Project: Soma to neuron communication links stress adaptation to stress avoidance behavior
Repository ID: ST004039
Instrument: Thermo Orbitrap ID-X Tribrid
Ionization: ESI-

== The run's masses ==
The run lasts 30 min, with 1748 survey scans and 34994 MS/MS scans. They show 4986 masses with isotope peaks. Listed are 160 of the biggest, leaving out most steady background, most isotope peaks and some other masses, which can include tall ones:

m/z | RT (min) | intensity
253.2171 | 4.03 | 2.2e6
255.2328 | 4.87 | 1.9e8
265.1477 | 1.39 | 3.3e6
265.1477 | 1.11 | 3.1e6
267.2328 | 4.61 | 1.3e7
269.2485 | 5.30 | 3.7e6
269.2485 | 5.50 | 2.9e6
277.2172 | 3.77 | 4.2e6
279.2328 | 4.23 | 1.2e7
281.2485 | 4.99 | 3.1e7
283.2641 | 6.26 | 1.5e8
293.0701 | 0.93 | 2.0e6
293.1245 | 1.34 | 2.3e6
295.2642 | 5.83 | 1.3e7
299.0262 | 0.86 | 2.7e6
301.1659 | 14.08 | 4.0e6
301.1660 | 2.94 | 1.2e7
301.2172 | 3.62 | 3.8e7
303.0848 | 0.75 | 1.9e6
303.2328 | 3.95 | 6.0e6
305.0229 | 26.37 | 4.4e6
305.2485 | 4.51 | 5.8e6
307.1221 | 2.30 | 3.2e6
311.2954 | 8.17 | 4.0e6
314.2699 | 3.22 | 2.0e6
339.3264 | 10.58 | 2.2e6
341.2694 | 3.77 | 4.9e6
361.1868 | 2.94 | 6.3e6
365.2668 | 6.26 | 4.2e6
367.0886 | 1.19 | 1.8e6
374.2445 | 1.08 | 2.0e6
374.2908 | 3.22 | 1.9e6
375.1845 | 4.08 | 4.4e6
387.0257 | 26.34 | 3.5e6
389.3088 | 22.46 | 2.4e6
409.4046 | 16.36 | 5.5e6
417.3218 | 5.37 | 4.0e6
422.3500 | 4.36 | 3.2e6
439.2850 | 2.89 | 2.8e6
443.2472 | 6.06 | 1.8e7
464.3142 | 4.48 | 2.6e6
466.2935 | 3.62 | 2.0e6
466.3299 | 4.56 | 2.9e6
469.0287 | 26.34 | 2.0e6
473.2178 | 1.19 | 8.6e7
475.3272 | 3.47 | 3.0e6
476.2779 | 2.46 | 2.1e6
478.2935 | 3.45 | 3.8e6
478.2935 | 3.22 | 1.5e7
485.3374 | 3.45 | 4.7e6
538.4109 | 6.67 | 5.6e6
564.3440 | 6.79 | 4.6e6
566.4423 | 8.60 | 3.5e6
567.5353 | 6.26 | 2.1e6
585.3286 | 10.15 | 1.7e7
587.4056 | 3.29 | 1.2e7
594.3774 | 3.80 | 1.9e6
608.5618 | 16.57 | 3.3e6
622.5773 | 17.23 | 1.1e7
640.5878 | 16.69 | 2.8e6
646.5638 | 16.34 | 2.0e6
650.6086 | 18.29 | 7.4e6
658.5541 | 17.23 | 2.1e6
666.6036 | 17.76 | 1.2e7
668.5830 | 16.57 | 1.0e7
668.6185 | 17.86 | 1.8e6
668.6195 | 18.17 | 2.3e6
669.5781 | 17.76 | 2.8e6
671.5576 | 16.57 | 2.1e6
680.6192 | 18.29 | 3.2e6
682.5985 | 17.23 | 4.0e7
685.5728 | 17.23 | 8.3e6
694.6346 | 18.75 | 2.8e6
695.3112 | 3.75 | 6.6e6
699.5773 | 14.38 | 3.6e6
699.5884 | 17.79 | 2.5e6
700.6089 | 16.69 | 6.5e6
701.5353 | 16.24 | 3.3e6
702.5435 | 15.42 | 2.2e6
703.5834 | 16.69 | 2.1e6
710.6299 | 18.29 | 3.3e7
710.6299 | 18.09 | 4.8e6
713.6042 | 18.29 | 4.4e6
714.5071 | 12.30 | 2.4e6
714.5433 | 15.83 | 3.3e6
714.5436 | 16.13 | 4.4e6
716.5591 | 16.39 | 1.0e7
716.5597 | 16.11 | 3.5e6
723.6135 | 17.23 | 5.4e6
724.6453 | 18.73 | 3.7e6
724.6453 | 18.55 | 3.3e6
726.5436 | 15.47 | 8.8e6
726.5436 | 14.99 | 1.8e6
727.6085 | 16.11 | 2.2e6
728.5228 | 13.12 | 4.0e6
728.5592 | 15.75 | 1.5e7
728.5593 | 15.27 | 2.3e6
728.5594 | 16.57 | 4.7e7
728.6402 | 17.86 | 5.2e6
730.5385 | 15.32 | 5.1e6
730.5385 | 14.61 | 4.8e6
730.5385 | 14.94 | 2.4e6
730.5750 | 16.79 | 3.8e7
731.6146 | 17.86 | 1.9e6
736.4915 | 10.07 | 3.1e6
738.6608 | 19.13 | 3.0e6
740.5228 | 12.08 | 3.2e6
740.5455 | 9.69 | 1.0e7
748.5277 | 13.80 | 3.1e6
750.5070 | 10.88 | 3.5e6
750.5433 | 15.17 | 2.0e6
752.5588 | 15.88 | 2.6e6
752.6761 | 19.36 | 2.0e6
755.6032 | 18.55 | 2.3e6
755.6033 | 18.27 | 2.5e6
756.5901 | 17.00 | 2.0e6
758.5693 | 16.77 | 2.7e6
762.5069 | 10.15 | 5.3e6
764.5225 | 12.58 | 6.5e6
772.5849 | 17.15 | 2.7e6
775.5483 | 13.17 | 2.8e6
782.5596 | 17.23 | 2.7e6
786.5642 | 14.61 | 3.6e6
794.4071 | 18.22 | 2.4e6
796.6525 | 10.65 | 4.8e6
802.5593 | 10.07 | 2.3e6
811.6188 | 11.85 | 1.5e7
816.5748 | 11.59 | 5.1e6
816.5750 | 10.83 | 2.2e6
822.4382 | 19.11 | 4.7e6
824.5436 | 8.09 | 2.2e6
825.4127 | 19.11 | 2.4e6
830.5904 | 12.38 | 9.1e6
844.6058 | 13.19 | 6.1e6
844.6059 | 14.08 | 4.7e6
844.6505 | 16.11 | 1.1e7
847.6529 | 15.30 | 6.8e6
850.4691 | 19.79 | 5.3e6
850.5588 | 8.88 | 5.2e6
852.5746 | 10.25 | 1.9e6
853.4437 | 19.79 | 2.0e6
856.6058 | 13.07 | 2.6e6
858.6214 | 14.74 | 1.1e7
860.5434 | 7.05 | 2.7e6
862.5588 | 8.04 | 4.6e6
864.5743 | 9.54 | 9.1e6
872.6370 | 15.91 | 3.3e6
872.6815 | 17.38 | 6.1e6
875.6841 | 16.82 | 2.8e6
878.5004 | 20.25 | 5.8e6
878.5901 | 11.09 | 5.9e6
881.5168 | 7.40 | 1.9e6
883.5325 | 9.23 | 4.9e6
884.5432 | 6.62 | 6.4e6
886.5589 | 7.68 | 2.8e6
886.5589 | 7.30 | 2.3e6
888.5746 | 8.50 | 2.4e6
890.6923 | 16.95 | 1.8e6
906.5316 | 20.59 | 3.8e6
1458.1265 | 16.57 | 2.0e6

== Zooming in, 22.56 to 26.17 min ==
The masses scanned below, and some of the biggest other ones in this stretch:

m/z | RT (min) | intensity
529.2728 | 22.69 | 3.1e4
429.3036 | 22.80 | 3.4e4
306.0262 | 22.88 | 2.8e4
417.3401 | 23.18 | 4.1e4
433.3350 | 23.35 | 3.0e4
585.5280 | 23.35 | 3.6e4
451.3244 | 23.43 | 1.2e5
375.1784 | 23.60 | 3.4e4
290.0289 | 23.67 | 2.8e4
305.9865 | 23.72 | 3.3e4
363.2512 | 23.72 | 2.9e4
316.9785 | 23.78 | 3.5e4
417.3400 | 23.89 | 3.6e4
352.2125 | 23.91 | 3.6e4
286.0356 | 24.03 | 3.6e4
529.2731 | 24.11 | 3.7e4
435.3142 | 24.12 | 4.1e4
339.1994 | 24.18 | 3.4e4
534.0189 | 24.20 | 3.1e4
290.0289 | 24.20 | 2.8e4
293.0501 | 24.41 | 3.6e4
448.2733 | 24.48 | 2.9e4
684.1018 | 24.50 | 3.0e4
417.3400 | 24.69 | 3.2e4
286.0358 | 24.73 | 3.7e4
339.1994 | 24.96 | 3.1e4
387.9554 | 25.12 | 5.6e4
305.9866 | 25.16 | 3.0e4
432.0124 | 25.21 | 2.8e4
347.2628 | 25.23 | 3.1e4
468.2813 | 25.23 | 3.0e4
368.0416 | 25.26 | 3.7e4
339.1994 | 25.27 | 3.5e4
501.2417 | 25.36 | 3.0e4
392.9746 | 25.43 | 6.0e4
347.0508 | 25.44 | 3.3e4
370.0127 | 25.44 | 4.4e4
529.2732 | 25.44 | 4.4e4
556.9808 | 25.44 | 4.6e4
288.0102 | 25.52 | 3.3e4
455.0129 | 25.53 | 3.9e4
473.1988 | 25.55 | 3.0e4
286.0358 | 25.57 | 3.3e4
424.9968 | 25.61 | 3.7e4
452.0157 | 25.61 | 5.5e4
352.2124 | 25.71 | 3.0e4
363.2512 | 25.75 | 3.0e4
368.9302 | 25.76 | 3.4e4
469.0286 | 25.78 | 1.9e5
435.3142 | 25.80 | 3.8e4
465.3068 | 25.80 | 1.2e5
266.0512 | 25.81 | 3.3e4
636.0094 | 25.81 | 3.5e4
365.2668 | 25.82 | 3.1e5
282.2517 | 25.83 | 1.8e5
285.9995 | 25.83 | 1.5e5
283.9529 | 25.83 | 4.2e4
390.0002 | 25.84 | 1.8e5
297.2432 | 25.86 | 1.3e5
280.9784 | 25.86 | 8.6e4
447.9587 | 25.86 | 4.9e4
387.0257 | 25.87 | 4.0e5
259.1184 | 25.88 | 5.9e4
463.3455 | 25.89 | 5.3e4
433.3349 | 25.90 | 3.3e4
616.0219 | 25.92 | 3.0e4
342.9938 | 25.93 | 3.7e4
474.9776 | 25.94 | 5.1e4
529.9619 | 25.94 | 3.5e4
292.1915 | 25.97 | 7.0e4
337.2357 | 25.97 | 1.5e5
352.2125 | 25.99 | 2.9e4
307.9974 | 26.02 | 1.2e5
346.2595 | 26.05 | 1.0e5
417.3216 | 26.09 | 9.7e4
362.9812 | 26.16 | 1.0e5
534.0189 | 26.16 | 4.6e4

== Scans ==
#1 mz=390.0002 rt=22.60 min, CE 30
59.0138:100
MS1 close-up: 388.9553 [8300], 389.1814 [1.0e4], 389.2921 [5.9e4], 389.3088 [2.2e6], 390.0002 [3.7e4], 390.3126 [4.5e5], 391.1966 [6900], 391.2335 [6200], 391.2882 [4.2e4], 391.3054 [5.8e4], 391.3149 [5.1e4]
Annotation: Likely salt cluster ion: C8H12NO11Na4-. (p = 0.97) The spectrum may be mixed.

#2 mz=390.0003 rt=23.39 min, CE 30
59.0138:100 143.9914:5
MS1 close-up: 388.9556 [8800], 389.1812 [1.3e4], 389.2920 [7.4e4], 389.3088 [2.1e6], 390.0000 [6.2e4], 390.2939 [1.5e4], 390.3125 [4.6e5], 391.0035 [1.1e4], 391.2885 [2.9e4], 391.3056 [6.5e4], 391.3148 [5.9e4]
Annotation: Likely salt cluster ion: C8H12NO11Na4-. (p = 0.97) The spectrum may be mixed.

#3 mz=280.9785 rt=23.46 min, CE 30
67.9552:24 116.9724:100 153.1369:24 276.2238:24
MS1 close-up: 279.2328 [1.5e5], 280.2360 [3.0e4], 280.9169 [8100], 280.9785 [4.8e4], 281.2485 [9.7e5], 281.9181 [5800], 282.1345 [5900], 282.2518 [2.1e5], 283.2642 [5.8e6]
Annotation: Reads as inorganic or metal-containing ion. (p = 0.65) The spectrum may be mixed.

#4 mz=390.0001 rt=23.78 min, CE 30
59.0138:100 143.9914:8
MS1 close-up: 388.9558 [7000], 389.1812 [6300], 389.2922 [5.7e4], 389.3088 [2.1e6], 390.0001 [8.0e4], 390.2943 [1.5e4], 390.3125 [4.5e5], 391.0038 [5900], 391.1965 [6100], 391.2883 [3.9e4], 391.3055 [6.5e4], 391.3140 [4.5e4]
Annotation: Likely salt cluster ion: C8H12NO11Na4-. (p = 0.97) The spectrum may be mixed.

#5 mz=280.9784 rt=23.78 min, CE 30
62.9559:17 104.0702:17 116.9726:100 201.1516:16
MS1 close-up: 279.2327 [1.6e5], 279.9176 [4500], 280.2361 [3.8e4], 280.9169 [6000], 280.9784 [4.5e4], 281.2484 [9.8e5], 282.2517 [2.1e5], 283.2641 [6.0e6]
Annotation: Reads as inorganic or metal-containing ion. (p = 0.65) The spectrum may be mixed.

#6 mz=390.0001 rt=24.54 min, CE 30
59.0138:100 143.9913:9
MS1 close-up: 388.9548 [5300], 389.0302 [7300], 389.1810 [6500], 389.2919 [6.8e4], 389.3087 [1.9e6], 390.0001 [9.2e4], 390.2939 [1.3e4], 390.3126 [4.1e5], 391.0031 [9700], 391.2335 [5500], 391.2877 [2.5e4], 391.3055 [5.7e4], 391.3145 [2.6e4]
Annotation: Likely salt cluster ion: C8H12NO11Na4-. (p = 0.97) The spectrum may be mixed.

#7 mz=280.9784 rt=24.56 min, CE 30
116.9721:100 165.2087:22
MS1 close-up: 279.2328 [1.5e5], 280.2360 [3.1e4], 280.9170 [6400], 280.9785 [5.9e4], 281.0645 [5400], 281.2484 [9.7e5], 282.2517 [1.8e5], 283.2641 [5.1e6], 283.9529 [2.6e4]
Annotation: Likely salt cluster ion: C6H9O6ClNa3-. This scan alone may not settle the call. (p = 0.93) The spectrum may be mixed.

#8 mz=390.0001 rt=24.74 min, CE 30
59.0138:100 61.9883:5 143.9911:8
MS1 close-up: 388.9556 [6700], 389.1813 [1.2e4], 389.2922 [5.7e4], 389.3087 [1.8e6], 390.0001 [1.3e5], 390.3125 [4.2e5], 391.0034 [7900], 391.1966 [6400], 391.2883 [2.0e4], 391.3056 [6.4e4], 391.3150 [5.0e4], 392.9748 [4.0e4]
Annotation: Likely salt cluster ion: C8H12NO11Na4-. (p = 0.97) The spectrum may be mixed.

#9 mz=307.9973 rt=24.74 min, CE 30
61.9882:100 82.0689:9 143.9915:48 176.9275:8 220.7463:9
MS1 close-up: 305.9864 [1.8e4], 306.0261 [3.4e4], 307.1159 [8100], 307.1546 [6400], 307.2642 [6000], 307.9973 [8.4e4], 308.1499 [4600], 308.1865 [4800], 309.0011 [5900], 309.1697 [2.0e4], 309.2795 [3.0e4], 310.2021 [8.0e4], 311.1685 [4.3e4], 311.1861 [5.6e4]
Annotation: Likely salt cluster ion: C6H9NO9Na3-. (p = 0.96)

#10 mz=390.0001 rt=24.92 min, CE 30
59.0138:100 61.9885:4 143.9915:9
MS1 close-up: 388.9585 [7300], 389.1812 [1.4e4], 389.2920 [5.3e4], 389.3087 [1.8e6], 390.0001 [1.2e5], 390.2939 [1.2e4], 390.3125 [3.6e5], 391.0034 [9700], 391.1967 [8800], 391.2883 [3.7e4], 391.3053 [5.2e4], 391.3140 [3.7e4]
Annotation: Likely salt cluster ion: C8H12NO11Na4-. (p = 0.97) The spectrum may be mixed.

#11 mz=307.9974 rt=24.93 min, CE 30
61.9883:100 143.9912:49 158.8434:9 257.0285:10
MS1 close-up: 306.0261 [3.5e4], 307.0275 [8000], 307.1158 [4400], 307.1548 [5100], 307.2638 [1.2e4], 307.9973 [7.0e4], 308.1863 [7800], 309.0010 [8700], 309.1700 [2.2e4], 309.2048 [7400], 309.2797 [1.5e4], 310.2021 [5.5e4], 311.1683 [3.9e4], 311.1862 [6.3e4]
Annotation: Likely salt cluster ion: C6H9NO9Na3-. This scan alone may not settle the call. (p = 0.95)

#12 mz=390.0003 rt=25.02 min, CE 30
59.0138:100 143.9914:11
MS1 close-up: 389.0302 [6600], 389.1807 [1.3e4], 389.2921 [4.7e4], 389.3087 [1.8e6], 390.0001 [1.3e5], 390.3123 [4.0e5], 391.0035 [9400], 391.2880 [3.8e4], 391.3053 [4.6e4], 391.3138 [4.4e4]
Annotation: Likely salt cluster ion: C8H12NO11Na4-. (p = 0.97) The spectrum may be mixed.

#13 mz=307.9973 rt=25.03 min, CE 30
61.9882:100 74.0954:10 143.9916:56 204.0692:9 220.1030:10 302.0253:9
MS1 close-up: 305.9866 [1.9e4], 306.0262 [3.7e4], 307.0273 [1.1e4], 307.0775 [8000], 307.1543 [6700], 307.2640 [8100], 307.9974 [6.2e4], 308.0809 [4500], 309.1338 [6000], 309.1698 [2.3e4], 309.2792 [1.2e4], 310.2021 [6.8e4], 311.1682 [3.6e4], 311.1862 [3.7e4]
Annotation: Likely salt cluster ion: C6H9NO9Na3-. (p = 0.96)

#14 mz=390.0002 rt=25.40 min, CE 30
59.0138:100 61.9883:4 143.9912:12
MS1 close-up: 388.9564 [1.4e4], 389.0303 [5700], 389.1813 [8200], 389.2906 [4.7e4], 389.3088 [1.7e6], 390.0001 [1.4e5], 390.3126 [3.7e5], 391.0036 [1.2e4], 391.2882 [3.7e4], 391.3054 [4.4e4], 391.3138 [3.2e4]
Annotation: Likely salt cluster ion: C8H12NO11Na4-. (p = 0.97) The spectrum may be mixed.

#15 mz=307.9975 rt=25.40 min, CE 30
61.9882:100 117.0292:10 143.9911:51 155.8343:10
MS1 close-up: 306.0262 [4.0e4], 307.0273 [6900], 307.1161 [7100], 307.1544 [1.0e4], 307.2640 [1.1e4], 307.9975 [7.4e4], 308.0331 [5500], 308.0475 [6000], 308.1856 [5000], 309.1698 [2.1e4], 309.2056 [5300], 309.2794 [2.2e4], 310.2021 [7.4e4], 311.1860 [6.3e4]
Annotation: Likely salt cluster ion: C6H9NO9Na3-. (p = 0.97)

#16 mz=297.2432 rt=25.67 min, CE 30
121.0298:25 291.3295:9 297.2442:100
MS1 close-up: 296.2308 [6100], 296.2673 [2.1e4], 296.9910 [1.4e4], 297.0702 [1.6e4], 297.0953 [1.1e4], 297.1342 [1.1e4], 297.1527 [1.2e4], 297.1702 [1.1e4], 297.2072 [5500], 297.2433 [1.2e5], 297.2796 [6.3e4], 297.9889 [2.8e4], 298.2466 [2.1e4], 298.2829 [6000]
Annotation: The ion is C18H33O3-. This scan alone may not settle the call. The spectrum may be mixed.

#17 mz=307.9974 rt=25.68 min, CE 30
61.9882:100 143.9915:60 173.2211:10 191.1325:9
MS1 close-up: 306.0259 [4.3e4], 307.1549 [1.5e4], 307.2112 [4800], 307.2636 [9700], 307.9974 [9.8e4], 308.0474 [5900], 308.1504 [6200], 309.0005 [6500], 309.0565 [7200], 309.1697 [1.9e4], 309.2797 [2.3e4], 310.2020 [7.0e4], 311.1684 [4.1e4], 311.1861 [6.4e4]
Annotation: Likely salt cluster ion: C6H9NO9Na3-. (p = 0.96)

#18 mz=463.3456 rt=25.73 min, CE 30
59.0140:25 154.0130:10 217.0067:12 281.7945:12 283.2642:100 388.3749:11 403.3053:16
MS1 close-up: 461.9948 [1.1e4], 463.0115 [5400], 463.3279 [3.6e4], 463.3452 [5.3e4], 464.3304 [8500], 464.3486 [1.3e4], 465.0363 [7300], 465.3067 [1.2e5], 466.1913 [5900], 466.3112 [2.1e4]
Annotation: Tentative formulas, best first: C25H51O5S-, score 0.23. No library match.

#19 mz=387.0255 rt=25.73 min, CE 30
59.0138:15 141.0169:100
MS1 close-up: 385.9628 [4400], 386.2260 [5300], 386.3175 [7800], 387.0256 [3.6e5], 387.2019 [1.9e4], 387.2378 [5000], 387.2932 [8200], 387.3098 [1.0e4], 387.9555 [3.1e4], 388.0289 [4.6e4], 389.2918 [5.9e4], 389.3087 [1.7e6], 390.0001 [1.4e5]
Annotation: Likely salt cluster ion: C10H15O10Na4-. (p = 0.86)

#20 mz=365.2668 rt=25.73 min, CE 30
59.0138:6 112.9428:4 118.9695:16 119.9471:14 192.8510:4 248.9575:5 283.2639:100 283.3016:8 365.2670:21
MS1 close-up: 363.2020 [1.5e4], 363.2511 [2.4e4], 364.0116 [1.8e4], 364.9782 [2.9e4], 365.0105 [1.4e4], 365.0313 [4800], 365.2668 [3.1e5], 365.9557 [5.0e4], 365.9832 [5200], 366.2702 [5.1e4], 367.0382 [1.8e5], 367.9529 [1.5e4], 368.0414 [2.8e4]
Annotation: Tentative composition C20H38NaO4-. This ion alone may not settle the call. (p = 0.85).
Peak assignments: 365.2670 precursor; 283.2639 C18H35O2-; 59.0138 C2H3O2-

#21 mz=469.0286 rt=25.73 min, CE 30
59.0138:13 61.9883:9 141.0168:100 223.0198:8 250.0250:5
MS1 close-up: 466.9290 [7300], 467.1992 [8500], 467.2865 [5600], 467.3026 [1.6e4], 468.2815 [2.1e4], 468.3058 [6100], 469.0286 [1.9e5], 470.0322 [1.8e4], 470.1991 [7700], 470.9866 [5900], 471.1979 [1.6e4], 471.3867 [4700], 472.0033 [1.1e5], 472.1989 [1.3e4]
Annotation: Likely salt cluster ion: C12H18O12Na5-. (p = 0.92)

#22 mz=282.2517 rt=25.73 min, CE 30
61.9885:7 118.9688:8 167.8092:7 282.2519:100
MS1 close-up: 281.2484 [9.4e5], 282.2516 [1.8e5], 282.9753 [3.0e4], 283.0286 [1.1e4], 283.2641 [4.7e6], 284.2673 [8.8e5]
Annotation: Tentative composition C18H33O2-. What was isolated is the M+1 isotope of that ion.

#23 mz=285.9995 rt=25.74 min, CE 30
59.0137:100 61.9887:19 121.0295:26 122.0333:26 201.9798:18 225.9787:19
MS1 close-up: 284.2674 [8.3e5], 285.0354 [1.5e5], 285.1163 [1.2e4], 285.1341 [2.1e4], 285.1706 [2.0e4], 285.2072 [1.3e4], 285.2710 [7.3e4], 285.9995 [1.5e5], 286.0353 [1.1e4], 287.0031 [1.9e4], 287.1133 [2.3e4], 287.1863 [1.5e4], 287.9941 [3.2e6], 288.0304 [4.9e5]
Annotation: Neutral losses: C2H4O2 to 225.9787. Tentative formulas, best first: C6H10ClN3O6P-, score 0.11. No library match.

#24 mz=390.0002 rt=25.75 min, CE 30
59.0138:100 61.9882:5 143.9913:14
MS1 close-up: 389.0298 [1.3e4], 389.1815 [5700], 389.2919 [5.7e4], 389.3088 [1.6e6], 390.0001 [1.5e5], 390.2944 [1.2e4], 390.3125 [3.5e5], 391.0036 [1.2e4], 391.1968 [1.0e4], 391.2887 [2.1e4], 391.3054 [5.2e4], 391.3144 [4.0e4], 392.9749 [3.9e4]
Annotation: Likely salt cluster ion: C8H12NO11Na4-. (p = 0.97) The spectrum may be mixed.

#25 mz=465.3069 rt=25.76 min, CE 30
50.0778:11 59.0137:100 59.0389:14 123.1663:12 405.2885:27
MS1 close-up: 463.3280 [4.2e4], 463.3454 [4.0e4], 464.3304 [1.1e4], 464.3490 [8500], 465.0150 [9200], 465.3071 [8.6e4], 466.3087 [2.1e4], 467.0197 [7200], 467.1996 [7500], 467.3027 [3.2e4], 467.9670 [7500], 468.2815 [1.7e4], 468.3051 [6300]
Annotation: Tentative formulas, best first: C24H41N4O5-, score 0.10. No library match.

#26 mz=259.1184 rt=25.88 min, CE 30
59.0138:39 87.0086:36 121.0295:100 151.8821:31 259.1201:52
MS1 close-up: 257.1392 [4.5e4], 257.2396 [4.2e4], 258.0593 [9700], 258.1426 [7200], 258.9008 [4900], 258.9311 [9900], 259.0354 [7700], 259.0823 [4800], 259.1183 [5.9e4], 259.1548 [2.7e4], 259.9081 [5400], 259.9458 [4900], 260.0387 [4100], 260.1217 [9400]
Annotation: The ion is C12H19O6-. (p = 0.94).
Peak assignments: 259.1201 precursor; 121.0295 C7H5O2-; 87.0086 C3H3O3-; 59.0138 C2H3O2-

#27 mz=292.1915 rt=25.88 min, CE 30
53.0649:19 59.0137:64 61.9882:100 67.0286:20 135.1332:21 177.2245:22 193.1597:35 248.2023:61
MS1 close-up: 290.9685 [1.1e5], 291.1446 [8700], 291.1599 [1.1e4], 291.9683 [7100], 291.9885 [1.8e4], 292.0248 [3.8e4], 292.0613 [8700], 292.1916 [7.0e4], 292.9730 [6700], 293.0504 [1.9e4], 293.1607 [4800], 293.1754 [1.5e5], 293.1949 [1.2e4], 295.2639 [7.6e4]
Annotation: The ion is C17H26NO3-. This ion alone may not settle the call. (p = 0.94).
Peak assignments: 248.2023 C16H26NO-; 193.1597 C13H21O-; 59.0137 C2H3O2-

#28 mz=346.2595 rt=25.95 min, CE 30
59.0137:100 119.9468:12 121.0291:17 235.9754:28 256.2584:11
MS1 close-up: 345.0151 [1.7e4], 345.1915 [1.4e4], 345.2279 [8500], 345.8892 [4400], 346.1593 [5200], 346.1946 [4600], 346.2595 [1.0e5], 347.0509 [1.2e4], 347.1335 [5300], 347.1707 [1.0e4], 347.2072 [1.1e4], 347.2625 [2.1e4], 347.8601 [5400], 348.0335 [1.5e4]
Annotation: The ion is C18H36NO5-. (p = 0.98).
Candidates for C16H33NO3 [M+CH3COO]-, with the chance of each: Lauryl diethanolamide, CCCCCCCCCCCC(=O)N(CCO)CCO (0.28); N-[2-(2-hydroxyethoxy)ethyl]dodecanamide, CCCCCCCCCCCC(=O)NCCOCCO (0.04); not listed (0.68)
Peak assignments: 121.0291 C7H5O2-; 59.0137 C2H3O2-

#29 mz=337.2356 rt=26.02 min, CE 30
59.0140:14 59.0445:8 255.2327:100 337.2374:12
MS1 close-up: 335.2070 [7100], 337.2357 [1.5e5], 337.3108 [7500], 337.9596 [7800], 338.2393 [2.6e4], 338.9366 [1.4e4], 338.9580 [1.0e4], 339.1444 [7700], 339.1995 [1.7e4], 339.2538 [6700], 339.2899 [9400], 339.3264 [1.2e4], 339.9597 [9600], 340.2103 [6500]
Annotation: The ion is C18H34NaO4-. This ion alone may not settle the call. (p = 0.91).
Peak assignments: 337.2374 precursor; 255.2327 C16H31O2-; 59.0140 C2H3O2-

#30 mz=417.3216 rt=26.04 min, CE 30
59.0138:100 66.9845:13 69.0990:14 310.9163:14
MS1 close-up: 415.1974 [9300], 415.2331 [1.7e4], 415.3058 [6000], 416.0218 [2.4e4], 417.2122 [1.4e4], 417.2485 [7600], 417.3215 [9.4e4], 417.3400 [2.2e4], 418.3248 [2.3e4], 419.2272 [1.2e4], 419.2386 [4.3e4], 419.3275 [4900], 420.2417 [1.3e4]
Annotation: The ion is C23H45O6-. (p = 0.96).
Peak assignments: 59.0138 C2H3O2-

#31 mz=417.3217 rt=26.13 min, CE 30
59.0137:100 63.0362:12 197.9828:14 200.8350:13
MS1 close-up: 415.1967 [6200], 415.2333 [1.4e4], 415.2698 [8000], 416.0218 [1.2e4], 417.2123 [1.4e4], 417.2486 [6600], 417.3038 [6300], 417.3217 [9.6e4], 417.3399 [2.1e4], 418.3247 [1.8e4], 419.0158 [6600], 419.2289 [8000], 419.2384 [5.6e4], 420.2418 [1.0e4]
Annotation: The ion is C23H45O6-. (p = 0.97).
Peak assignments: 59.0137 C2H3O2-

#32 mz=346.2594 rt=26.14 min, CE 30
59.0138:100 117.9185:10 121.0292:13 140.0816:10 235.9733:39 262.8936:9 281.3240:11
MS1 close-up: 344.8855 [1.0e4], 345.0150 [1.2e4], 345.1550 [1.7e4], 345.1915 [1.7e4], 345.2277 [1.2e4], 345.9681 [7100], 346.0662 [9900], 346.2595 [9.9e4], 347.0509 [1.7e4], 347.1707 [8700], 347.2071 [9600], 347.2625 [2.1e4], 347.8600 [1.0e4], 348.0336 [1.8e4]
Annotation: The ion is C18H36NO5-. (p = 0.98).
Candidates for C16H33NO3 [M+CH3COO]-, with the chance of each: Lauryl diethanolamide, CCCCCCCCCCCC(=O)N(CCO)CCO (0.28); N-[2-(2-hydroxyethoxy)ethyl]dodecanamide, CCCCCCCCCCCC(=O)NCCOCCO (0.04); not listed (0.68)
Peak assignments: 121.0292 C7H5O2-; 59.0138 C2H3O2-

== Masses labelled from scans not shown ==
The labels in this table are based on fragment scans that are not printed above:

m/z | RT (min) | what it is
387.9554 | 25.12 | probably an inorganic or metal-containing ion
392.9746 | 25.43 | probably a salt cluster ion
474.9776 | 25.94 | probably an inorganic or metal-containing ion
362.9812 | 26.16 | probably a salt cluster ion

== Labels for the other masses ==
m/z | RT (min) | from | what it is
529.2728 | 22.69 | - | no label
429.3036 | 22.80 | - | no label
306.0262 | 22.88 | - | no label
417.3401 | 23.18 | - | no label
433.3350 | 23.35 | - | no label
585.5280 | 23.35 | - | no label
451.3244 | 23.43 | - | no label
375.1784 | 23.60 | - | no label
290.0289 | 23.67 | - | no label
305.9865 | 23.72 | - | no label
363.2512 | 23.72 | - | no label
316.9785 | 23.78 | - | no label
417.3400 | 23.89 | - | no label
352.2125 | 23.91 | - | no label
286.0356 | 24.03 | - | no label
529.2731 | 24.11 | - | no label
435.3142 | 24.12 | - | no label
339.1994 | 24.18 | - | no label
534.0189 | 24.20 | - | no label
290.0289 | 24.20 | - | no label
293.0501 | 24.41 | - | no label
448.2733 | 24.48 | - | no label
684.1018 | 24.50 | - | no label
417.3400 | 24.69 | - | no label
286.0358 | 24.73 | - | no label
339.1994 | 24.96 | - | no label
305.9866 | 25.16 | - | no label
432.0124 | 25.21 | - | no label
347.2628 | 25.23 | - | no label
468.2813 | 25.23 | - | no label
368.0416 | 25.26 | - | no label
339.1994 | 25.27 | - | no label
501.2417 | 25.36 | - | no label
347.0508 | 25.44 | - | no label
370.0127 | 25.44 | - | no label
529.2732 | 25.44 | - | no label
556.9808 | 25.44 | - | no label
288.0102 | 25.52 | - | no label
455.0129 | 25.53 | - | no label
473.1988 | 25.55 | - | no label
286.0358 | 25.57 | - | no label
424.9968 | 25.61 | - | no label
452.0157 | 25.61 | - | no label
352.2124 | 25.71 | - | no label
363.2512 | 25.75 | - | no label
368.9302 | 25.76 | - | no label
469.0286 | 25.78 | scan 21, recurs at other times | probably a salt cluster ion (perhaps background, or a peak's tail)
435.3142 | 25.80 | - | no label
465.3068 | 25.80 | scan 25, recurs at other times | no label (perhaps background, or a peak's tail)
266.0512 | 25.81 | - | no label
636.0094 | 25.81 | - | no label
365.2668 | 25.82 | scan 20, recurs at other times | tentatively C20H38NaO4- (perhaps background, or a peak's tail)
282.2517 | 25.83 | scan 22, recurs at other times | perhaps an isotope peak of C18H33O2- (perhaps background, or a peak's tail)
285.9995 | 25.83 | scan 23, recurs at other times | no label (perhaps background, or a peak's tail)
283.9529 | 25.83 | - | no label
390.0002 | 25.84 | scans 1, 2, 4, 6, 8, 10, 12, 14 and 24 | probably a salt cluster ion
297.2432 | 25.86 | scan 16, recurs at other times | probably C18H33O3- (the spectrum may be mixed) (perhaps background, or a peak's tail)
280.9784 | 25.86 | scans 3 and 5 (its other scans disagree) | probably an inorganic or metal-containing ion
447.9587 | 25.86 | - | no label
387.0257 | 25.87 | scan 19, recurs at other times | probably a salt cluster ion (perhaps background, or a peak's tail)
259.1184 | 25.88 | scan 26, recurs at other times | C12H19O6- (perhaps background, or a peak's tail)
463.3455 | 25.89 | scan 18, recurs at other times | no label (perhaps background, or a peak's tail)
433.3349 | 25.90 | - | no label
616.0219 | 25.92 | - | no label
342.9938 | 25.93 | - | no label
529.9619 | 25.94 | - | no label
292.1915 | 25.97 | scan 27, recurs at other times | probably C17H26NO3- (perhaps background, or a peak's tail)
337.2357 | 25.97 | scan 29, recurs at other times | probably C18H34NaO4- (perhaps background, or a peak's tail)
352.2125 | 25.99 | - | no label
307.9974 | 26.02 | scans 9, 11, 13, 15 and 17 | probably a salt cluster ion
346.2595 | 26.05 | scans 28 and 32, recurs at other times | C18H36NO5- (perhaps background, or a peak's tail)
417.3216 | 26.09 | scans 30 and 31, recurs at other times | C23H45O6- (perhaps background, or a peak's tail)
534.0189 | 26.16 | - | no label